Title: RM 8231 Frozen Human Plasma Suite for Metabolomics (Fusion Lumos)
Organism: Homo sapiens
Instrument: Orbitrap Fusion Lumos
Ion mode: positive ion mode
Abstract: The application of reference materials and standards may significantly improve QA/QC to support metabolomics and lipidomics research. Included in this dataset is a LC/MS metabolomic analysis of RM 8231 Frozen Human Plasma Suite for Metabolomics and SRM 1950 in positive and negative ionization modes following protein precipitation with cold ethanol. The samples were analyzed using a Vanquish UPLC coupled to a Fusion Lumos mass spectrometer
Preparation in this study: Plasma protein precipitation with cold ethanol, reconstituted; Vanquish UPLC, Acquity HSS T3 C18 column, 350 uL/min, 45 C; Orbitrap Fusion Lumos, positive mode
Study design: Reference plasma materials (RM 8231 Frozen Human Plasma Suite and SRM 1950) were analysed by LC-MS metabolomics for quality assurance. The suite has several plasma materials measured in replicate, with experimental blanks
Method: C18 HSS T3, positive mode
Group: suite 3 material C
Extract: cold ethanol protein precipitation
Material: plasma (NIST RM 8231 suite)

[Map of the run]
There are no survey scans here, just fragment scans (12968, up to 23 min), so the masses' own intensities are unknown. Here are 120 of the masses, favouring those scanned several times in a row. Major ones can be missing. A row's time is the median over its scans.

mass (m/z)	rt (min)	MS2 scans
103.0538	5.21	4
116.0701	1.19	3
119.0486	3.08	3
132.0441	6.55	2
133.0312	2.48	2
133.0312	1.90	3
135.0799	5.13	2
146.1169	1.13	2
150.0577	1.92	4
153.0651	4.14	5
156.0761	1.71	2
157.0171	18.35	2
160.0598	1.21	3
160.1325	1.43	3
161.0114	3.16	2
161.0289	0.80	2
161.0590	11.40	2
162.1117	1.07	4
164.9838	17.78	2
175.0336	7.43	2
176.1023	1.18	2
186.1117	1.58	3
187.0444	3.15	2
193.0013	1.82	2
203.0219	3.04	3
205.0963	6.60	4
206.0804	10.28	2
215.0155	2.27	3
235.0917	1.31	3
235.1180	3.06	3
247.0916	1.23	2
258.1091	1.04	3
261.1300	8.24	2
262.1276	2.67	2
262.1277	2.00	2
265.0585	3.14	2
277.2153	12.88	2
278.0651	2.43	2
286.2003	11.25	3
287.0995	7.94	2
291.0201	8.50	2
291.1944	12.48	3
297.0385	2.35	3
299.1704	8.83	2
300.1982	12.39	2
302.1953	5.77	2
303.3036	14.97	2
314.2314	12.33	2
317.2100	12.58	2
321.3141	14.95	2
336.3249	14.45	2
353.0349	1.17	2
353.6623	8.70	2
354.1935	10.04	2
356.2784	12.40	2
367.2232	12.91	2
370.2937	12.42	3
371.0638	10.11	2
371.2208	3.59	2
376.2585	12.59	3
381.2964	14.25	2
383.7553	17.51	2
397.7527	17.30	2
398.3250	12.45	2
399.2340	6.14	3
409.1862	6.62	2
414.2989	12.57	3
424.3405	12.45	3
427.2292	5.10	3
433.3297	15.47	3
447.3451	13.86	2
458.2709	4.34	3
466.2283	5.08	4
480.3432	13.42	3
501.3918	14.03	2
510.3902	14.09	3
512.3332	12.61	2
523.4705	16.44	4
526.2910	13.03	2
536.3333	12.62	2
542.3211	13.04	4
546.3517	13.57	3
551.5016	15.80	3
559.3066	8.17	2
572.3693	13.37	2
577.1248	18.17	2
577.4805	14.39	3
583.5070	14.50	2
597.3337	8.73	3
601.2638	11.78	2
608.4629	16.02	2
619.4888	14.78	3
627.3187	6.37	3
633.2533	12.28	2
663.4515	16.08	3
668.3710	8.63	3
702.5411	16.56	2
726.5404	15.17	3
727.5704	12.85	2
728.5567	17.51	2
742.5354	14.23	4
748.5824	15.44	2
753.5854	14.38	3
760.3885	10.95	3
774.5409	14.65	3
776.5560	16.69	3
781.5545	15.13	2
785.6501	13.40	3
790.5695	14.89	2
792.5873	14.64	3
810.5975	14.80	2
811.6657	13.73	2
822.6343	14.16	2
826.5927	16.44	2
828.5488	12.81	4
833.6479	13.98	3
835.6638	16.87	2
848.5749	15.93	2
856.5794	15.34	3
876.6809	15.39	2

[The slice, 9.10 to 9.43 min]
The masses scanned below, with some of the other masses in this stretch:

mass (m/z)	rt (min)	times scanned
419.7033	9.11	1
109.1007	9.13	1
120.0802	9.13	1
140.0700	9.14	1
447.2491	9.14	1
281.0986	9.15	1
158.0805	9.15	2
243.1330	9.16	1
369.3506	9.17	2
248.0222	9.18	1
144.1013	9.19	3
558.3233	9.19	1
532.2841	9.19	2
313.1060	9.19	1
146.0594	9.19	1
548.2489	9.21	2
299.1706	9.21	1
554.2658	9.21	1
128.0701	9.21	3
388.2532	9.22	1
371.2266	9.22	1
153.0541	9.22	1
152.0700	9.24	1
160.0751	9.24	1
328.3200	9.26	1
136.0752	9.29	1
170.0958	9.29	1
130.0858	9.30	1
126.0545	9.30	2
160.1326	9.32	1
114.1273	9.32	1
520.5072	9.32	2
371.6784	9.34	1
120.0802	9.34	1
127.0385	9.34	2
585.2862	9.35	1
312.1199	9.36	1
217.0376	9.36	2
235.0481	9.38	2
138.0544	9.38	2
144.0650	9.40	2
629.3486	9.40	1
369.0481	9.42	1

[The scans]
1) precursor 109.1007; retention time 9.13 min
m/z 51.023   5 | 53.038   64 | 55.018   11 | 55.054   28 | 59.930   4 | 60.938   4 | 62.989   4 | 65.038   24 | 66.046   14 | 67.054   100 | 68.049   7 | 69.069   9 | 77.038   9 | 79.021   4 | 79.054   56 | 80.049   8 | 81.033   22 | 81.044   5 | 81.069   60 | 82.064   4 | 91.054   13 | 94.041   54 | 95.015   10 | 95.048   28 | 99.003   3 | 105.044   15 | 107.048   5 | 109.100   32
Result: Composition C8H13+; not identified further. (p = 0.99).
Peak formulas, by exact mass: 51.023 C4H3+ | 53.038 C4H5+ | 55.054 C4H7+ | 65.038 C5H5+ | 67.054 C5H7+ | 69.069 C5H9+ | 79.054 C6H7+ | 81.069 C6H9+ | 109.100 C8H13+ precursor

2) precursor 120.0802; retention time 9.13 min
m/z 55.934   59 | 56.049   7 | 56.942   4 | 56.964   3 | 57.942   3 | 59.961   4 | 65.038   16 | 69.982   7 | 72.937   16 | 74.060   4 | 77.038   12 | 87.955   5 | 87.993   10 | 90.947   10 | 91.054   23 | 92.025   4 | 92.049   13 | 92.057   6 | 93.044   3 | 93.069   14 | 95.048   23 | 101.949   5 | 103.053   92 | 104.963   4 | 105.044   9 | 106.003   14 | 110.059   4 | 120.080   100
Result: Composition C8H10N+; not identified further. (p = 0.99).
Peak formulas, by exact mass: 56.049 C3H6N+ | 65.038 C5H5+ | 77.038 C6H5+ | 91.054 C7H7+ | 92.049 C6H6N+ | 93.069 C7H9+ | 103.053 C8H7+ | 120.080 C8H10N+ precursor

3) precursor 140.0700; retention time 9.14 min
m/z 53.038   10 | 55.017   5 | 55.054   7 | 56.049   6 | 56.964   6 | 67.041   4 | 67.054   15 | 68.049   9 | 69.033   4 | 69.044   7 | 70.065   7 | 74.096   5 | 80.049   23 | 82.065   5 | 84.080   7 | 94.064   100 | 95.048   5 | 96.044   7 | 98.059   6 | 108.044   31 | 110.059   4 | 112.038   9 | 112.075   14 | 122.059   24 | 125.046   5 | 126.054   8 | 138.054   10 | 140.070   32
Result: Composition C7H10NO2+; not identified further. (p = 1.00).
Candidates, with the chance of each: 0.07 deferiprone, Cc1c(O)c(=O)ccn1C as [M+H]+ | 0.06 5-(hydroxymethyl)-1-methylpyrrole-2-carbaldehyde, Cn1c(C=O)ccc1CO as [M+H]+ | 0.03 1,4-dimethylpyridin-1-ium-2,3-diol, Cc1cc[n+](C)c(O)c1O as [M+H]+ | 0.84 other
Peak formulas, by exact mass: 53.038 C4H5+ | 55.017 C3H3O+ | 55.054 C4H7+ | 56.049 C3H6N+ | 67.054 C5H7+ | 68.049 C4H6N+ | 69.033 C4H5O+ | 70.065 C4H8N+ | 80.049 C5H6N+ | 82.065 C5H8N+ | 84.080 C5H10N+ | 94.064 C6H8N+ | 95.048 C6H7O+ | 96.044 C5H6NO+ | 98.059 C5H8NO+ | 108.044 C6H6NO+ | 112.038 C5H6NO2+ | 112.075 C6H10NO+ | 122.059 C7H8NO+ | 126.054 C6H8NO2+ | 140.070 C7H10NO2+ precursor

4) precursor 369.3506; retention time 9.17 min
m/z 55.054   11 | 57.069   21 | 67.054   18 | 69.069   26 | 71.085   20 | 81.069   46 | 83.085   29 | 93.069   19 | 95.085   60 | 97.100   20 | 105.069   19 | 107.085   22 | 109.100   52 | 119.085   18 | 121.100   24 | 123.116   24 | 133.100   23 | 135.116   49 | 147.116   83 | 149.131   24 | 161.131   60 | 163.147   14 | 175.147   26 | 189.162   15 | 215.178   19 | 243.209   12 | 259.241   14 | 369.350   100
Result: Composition C27H45+; not identified further. (p = 1.00). Class: Steroids and steroid derivatives.
Peak formulas, by exact mass: 55.054 C4H7+ | 57.069 C4H9+ | 67.054 C5H7+ | 69.069 C5H9+ | 71.085 C5H11+ | 81.069 C6H9+ | 83.085 C6H11+ | 93.069 C7H9+ | 95.085 C7H11+ | 97.100 C7H13+ | 105.069 C8H9+ | 107.085 C8H11+ | 109.100 C8H13+ | 119.085 C9H11+ | 121.100 C9H13+ | 123.116 C9H15+ | 133.100 C10H13+ | 135.116 C10H15+ | 147.116 C11H15+ | 149.131 C11H17+ | 161.131 C12H17+ | 163.147 C12H19+ | 175.147 C13H19+ | 189.162 C14H21+ | 215.178 C16H23+ | 243.209 C18H27+ | 259.241 C19H31+ | 369.350 C27H45+ precursor

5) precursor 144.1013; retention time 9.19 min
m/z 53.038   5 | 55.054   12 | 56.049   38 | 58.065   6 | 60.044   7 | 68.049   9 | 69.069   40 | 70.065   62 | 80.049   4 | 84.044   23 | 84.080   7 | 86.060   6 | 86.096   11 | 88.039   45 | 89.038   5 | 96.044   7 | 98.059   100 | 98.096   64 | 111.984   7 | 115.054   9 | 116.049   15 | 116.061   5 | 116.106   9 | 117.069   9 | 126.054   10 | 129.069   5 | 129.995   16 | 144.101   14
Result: Composition C7H14NO2+; not identified further. (p = 0.99).
Peak formulas, by exact mass: 53.038 C4H5+ | 55.054 C4H7+ | 56.049 C3H6N+ | 58.065 C3H8N+ | 60.044 C2H6NO+ | 68.049 C4H6N+ | 69.069 C5H9+ | 70.065 C4H8N+ | 80.049 C5H6N+ | 84.044 C4H6NO+ | 84.080 C5H10N+ | 86.060 C4H8NO+ | 86.096 C5H12N+ | 88.039 C3H6NO2+ | 96.044 C5H6NO+ | 98.059 C5H8NO+ | 98.096 C6H12N+ | 116.106 C6H14NO+ | 144.101 C7H14NO2+ precursor

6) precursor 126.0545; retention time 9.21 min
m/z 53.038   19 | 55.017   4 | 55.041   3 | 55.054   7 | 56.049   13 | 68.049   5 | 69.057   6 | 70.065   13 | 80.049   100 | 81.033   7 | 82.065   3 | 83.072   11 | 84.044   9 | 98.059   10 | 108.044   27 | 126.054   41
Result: C6H8NO2+; most likely C6H7NO2 as [M+H]+. No structure assigned. (p = 0.77).
Candidates for C6H7NO2 [M+H]+, with the chance of each: 0.11 4-Aminocatechol, Nc1ccc(O)c(O)c1 | 0.04 4-iminocyclohexa-1,5-diene-1,3-diol, N=C1C=CC(O)=CC1O | 0.03 3-aminobenzene-1,2-diol, Nc1cccc(O)c1O | 0.82 other
Peak formulas, by exact mass: 53.038 C4H5+ | 55.054 C4H7+ | 56.049 C3H6N+ | 68.049 C4H6N+ | 70.065 C4H8N+ | 80.049 C5H6N+ | 81.033 C5H5O+ | 84.044 C4H6NO+ | 98.059 C5H8NO+ | 108.044 C6H6NO+ | 126.054 C6H8NO2+ precursor

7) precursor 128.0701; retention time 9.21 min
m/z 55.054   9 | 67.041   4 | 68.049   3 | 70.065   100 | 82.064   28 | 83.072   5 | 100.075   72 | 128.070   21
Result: Composition C6H10NO2+; not identified further. (p = 0.99).
Peak formulas, by exact mass: 55.054 C4H7+ | 70.065 C4H8N+ | 82.064 C5H8N+ | 100.075 C5H10NO+ | 128.070 C6H10NO2+ precursor

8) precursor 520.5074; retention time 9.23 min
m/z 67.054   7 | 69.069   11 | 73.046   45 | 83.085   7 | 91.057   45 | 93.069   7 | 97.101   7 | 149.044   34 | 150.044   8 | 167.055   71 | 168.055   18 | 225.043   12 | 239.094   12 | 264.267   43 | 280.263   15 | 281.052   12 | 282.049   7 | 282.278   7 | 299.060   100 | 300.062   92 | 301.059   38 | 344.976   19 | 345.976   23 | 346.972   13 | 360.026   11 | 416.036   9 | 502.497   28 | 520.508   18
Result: ceramide; Cer 18:1;O2/16:0; C34H67NO3; [M+H-H2O]+.
Peak formulas, by exact mass: 67.054 C5H7+ | 69.069 C5H9+ | 83.085 C6H11+ | 93.069 C7H9+ | 97.101 C7H13+ | 264.267 C18H34N+ | 282.278 C18H36NO+ | 520.508 C34H66NO2+ precursor

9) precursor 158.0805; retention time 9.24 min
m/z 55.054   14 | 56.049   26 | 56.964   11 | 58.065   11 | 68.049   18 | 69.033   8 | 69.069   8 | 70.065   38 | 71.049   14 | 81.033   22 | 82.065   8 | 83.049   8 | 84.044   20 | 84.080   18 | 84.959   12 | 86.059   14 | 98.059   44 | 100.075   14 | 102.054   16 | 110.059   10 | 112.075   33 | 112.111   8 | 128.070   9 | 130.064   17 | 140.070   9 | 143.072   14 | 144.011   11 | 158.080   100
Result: Composition C7H12NO3+; not identified further. (p = 1.00).
Candidates for C7H13NO4 [M+H-H2O]+, with the chance of each: 0.17 Calistegin B2, OC1C2CCC(O)(N2)C(O)C1O | 0.83 other
Peak formulas, by exact mass: 55.054 C4H7+ | 56.049 C3H6N+ | 58.065 C3H8N+ | 68.049 C4H6N+ | 69.033 C4H5O+ | 69.069 C5H9+ | 70.065 C4H8N+ | 71.049 C4H7O+ | 81.033 C5H5O+ | 82.065 C5H8N+ | 83.049 C5H7O+ | 84.044 C4H6NO+ | 84.080 C5H10N+ | 86.059 C4H8NO+ | 98.059 C5H8NO+ | 100.075 C5H10NO+ | 102.054 C4H8NO2+ | 110.059 C6H8NO+ | 112.075 C6H10NO+ | 128.070 C6H10NO2+ | 140.070 C7H10NO2+ | 158.080 C7H12NO3+ precursor

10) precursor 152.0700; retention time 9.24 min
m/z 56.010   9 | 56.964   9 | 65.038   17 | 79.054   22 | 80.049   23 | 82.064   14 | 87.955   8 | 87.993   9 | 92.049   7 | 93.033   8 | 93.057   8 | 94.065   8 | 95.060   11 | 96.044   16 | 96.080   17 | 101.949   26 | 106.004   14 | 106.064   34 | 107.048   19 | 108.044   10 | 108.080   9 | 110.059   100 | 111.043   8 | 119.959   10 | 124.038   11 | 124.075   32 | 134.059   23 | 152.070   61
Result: Composition C8H10NO2+; not identified further. (p = 0.97).
Peak formulas, by exact mass: 65.038 C5H5+ | 79.054 C6H7+ | 80.049 C5H6N+ | 82.064 C5H8N+ | 92.049 C6H6N+ | 93.033 C6H5O+ | 94.065 C6H8N+ | 96.044 C5H6NO+ | 96.080 C6H10N+ | 106.064 C7H8N+ | 107.048 C7H7O+ | 108.044 C6H6NO+ | 108.080 C7H10N+ | 110.059 C6H8NO+ | 111.043 C6H7O2+ | 124.038 C6H6NO2+ | 124.075 C7H10NO+ | 134.059 C8H8NO+ | 152.070 C8H10NO2+ precursor

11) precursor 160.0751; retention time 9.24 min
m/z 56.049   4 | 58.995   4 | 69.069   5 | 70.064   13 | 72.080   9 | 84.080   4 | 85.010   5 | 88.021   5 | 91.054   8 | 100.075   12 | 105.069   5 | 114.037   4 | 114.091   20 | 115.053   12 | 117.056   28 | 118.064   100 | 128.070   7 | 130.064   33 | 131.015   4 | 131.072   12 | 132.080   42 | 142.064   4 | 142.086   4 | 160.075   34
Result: C10H10NO+; most likely C10H9NO as [M+H]+. No structure assigned. (p = 0.98). Class: Indoles and derivatives.
Candidates for C10H9NO [M+H]+, with the chance of each: 0.37 Indole-3-acetaldehyde, O=CCc1c[nH]c2ccccc12 | 0.63 other
Peak formulas, by exact mass: 91.054 C7H7+ | 105.069 C8H9+ | 115.053 C9H7+ | 117.056 C8H7N+• | 118.064 C8H8N+ | 130.064 C9H8N+ | 131.072 C9H9N+• | 132.080 C9H10N+ | 160.075 C10H10NO+ precursor

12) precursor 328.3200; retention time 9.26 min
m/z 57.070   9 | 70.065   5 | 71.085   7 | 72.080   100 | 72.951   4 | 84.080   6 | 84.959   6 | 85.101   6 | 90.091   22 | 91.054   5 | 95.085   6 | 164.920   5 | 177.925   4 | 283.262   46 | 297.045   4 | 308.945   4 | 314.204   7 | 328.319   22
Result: C20H42NO2+; most likely C20H41NO2 as [M+H]+. No structure assigned. (p = 0.95). Class: Fatty Acyls.
Candidates for C20H41NO2 [M+H]+, with the chance of each: 0.16 2-(dimethylamino)ethyl hexadecanoate, CCCCCCCCCCCCCCCC(=O)OCCN(C)C | 0.09 1-(dimethylamino)ethyl hexadecanoate, CCCCCCCCCCCCCCCC(=O)OC(C)N(C)C | 0.75 other
Peak formulas, by exact mass: 57.070 C4H9+ | 70.065 C4H8N+ | 71.085 C5H11+ | 72.080 C4H10N+ | 84.080 C5H10N+ | 85.101 C6H13+ | 90.091 C4H12NO+ | 91.054 C7H7+ | 95.085 C7H11+ | 328.319 C20H42NO2+ precursor

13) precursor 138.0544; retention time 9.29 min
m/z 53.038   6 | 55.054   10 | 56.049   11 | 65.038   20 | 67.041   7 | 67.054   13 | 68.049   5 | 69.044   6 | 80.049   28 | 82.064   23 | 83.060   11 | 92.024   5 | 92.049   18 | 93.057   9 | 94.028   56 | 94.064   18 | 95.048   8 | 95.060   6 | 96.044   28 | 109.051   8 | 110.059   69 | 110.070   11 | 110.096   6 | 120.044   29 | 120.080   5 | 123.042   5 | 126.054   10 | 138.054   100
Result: Composition C7H8NO2+; not identified further. (p = 0.99).
Peak formulas, by exact mass: 53.038 C4H5+ | 55.054 C4H7+ | 56.049 C3H6N+ | 65.038 C5H5+ | 67.054 C5H7+ | 68.049 C4H6N+ | 80.049 C5H6N+ | 82.064 C5H8N+ | 92.049 C6H6N+ | 93.057 C6H7N+• | 94.028 C5H4NO+ | 94.064 C6H8N+ | 95.048 C6H7O+ | 96.044 C5H6NO+ | 109.051 C6H7NO+• | 110.059 C6H8NO+ | 120.044 C7H6NO+ | 138.054 C7H8NO2+ precursor

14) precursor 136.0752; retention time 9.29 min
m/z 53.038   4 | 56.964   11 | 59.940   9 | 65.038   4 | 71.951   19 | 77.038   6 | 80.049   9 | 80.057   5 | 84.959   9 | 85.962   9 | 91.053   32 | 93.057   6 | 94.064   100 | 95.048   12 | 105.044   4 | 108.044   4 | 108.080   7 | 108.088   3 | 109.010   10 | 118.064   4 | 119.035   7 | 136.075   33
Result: Composition C8H10NO+; not identified further. (p = 1.00).
Peak formulas, by exact mass: 53.038 C4H5+ | 65.038 C5H5+ | 77.038 C6H5+ | 80.049 C5H6N+ | 91.053 C7H7+ | 94.064 C6H8N+ | 95.048 C6H7O+ | 108.080 C7H10N+ | 118.064 C8H8N+ | 136.075 C8H10NO+ precursor

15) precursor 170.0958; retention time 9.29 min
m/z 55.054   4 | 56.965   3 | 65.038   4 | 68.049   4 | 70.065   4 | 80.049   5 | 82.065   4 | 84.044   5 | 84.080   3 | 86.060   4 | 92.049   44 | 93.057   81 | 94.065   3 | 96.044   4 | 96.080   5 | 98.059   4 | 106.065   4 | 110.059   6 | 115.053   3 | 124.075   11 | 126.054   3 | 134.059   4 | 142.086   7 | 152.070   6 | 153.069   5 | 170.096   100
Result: Composition C12H12N+; not identified further. (p = 1.00). Class: Benzene and substituted derivatives.
Peak formulas, by exact mass: 55.054 C4H7+ | 65.038 C5H5+ | 68.049 C4H6N+ | 70.065 C4H8N+ | 80.049 C5H6N+ | 82.065 C5H8N+ | 92.049 C6H6N+ | 93.057 C6H7N+• | 106.065 C7H8N+ | 153.069 C12H9+ | 170.096 C12H12N+ precursor

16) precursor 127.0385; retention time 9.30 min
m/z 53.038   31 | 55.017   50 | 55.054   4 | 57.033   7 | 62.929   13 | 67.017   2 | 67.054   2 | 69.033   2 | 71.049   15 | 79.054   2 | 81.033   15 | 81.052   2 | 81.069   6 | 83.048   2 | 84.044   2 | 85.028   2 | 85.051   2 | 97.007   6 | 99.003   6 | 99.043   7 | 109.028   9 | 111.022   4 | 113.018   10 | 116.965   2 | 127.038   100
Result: Composition C6H7O3+; not identified further. (p = 0.99).
Peak formulas, by exact mass: 53.038 C4H5+ | 55.017 C3H3O+ | 55.054 C4H7+ | 57.033 C3H5O+ | 69.033 C4H5O+ | 71.049 C4H7O+ | 81.033 C5H5O+ | 99.043 C5H7O2+ | 109.028 C6H5O2+ | 127.038 C6H7O3+ precursor

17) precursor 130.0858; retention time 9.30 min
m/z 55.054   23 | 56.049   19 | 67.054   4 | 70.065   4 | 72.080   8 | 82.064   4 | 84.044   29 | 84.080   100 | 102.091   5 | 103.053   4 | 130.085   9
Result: Composition C6H12NO2+; not identified further. (p = 1.00).
Peak formulas, by exact mass: 55.054 C4H7+ | 56.049 C3H6N+ | 72.080 C4H10N+ | 84.044 C4H6NO+ | 84.080 C5H10N+ | 102.091 C5H12NO+ | 130.085 C6H12NO2+ precursor

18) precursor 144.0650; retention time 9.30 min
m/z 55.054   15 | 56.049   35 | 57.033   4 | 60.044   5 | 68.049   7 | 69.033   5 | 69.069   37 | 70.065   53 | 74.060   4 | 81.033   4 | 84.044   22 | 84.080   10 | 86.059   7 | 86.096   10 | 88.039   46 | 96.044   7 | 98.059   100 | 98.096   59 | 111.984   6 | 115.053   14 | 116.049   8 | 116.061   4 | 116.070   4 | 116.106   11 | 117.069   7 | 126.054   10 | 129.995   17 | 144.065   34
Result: Composition C6H10NO3+; not identified further. (p = 0.95).
Peak formulas, by exact mass: 55.054 C4H7+ | 56.049 C3H6N+ | 57.033 C3H5O+ | 60.044 C2H6NO+ | 68.049 C4H6N+ | 69.033 C4H5O+ | 69.069 C5H9+ | 70.065 C4H8N+ | 81.033 C5H5O+ | 84.044 C4H6NO+ | 86.059 C4H8NO+ | 88.039 C3H6NO2+ | 96.044 C5H6NO+ | 98.059 C5H8NO+ | 126.054 C6H8NO2+ | 144.065 C6H10NO3+ precursor

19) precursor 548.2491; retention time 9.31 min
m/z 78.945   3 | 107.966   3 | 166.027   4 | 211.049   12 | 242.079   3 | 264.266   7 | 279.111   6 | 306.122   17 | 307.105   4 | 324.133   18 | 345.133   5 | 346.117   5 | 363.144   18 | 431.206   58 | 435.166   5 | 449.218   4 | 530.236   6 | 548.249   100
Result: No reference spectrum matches. No confident formula. Mass differences fit H2O to 530.236.

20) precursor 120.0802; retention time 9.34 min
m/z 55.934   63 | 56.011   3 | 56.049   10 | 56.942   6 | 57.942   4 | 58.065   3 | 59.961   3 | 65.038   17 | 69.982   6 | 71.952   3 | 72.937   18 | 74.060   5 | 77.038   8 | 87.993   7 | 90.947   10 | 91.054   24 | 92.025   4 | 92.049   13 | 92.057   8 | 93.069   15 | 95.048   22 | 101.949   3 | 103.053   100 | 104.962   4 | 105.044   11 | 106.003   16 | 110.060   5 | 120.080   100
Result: Composition C8H10N+; not identified further. (p = 0.99).
Peak formulas, by exact mass: 56.049 C3H6N+ | 65.038 C5H5+ | 77.038 C6H5+ | 91.054 C7H7+ | 92.049 C6H6N+ | 93.069 C7H9+ | 103.053 C8H7+ | 120.080 C8H10N+ precursor

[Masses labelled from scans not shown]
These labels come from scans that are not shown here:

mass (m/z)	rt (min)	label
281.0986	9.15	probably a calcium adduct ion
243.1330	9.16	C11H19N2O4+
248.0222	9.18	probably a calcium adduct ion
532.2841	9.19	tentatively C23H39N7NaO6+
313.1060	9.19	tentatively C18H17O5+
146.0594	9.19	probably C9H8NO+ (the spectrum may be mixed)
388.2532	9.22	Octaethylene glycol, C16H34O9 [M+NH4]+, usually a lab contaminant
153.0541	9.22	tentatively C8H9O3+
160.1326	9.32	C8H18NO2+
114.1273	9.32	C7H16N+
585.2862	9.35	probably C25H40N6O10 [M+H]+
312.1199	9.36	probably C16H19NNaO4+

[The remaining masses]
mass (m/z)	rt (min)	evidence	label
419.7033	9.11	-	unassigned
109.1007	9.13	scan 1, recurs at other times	C8H13+ (perhaps background, or a peak's tail)
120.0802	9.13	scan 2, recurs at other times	C8H10N+ (perhaps background, or a peak's tail)
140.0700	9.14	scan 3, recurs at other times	C7H10NO2+ (perhaps background, or a peak's tail)
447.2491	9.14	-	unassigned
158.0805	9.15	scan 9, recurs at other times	C7H12NO3+ (perhaps background, or a peak's tail)
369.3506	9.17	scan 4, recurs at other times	C27H45+ (perhaps background, or a peak's tail)
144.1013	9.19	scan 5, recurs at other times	C7H14NO2+ (perhaps background, or a peak's tail)
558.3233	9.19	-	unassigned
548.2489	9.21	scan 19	unassigned
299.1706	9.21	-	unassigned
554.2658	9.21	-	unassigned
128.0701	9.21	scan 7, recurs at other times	C6H10NO2+ (perhaps background, or a peak's tail)
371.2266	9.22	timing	probably [M+H]+ of the molecule that gives 388.2532 (Octaethylene glycol), usually a lab contaminant
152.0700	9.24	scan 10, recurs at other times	C8H10NO2+ (perhaps background, or a peak's tail)
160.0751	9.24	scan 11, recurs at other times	probably C10H9NO [M+H]+ (perhaps background, or a peak's tail)
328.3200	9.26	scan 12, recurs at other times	probably C20H41NO2 [M+H]+ (perhaps background, or a peak's tail)
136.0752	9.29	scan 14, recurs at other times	C8H10NO+ (perhaps background, or a peak's tail)
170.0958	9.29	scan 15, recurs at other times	C12H12N+ (perhaps background, or a peak's tail)
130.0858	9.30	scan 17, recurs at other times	C6H12NO2+ (perhaps background, or a peak's tail)
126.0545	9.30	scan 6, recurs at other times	probably C6H7NO2 [M+H]+ (perhaps background, or a peak's tail)
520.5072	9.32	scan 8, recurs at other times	Cer 18:1;O2/16:0, C34H67NO3 [M+H-H2O]+ (perhaps background, or a peak's tail)
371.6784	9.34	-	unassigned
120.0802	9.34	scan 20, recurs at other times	C8H10N+ (perhaps background, or a peak's tail)
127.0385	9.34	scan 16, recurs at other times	C6H7O3+ (perhaps background, or a peak's tail)
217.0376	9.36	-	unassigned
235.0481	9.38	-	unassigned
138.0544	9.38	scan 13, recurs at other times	C7H8NO2+ (perhaps background, or a peak's tail)
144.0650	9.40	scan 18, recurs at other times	C6H10NO3+ (perhaps background, or a peak's tail)
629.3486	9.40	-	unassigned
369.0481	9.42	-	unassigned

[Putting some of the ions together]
- At 9.22 min, 2 masses probably come from one molecule, Octaethylene glycol (C16H34O9), usually a lab contaminant: 388.2532 [M+NH4]+ and 371.2266 [M+H]+.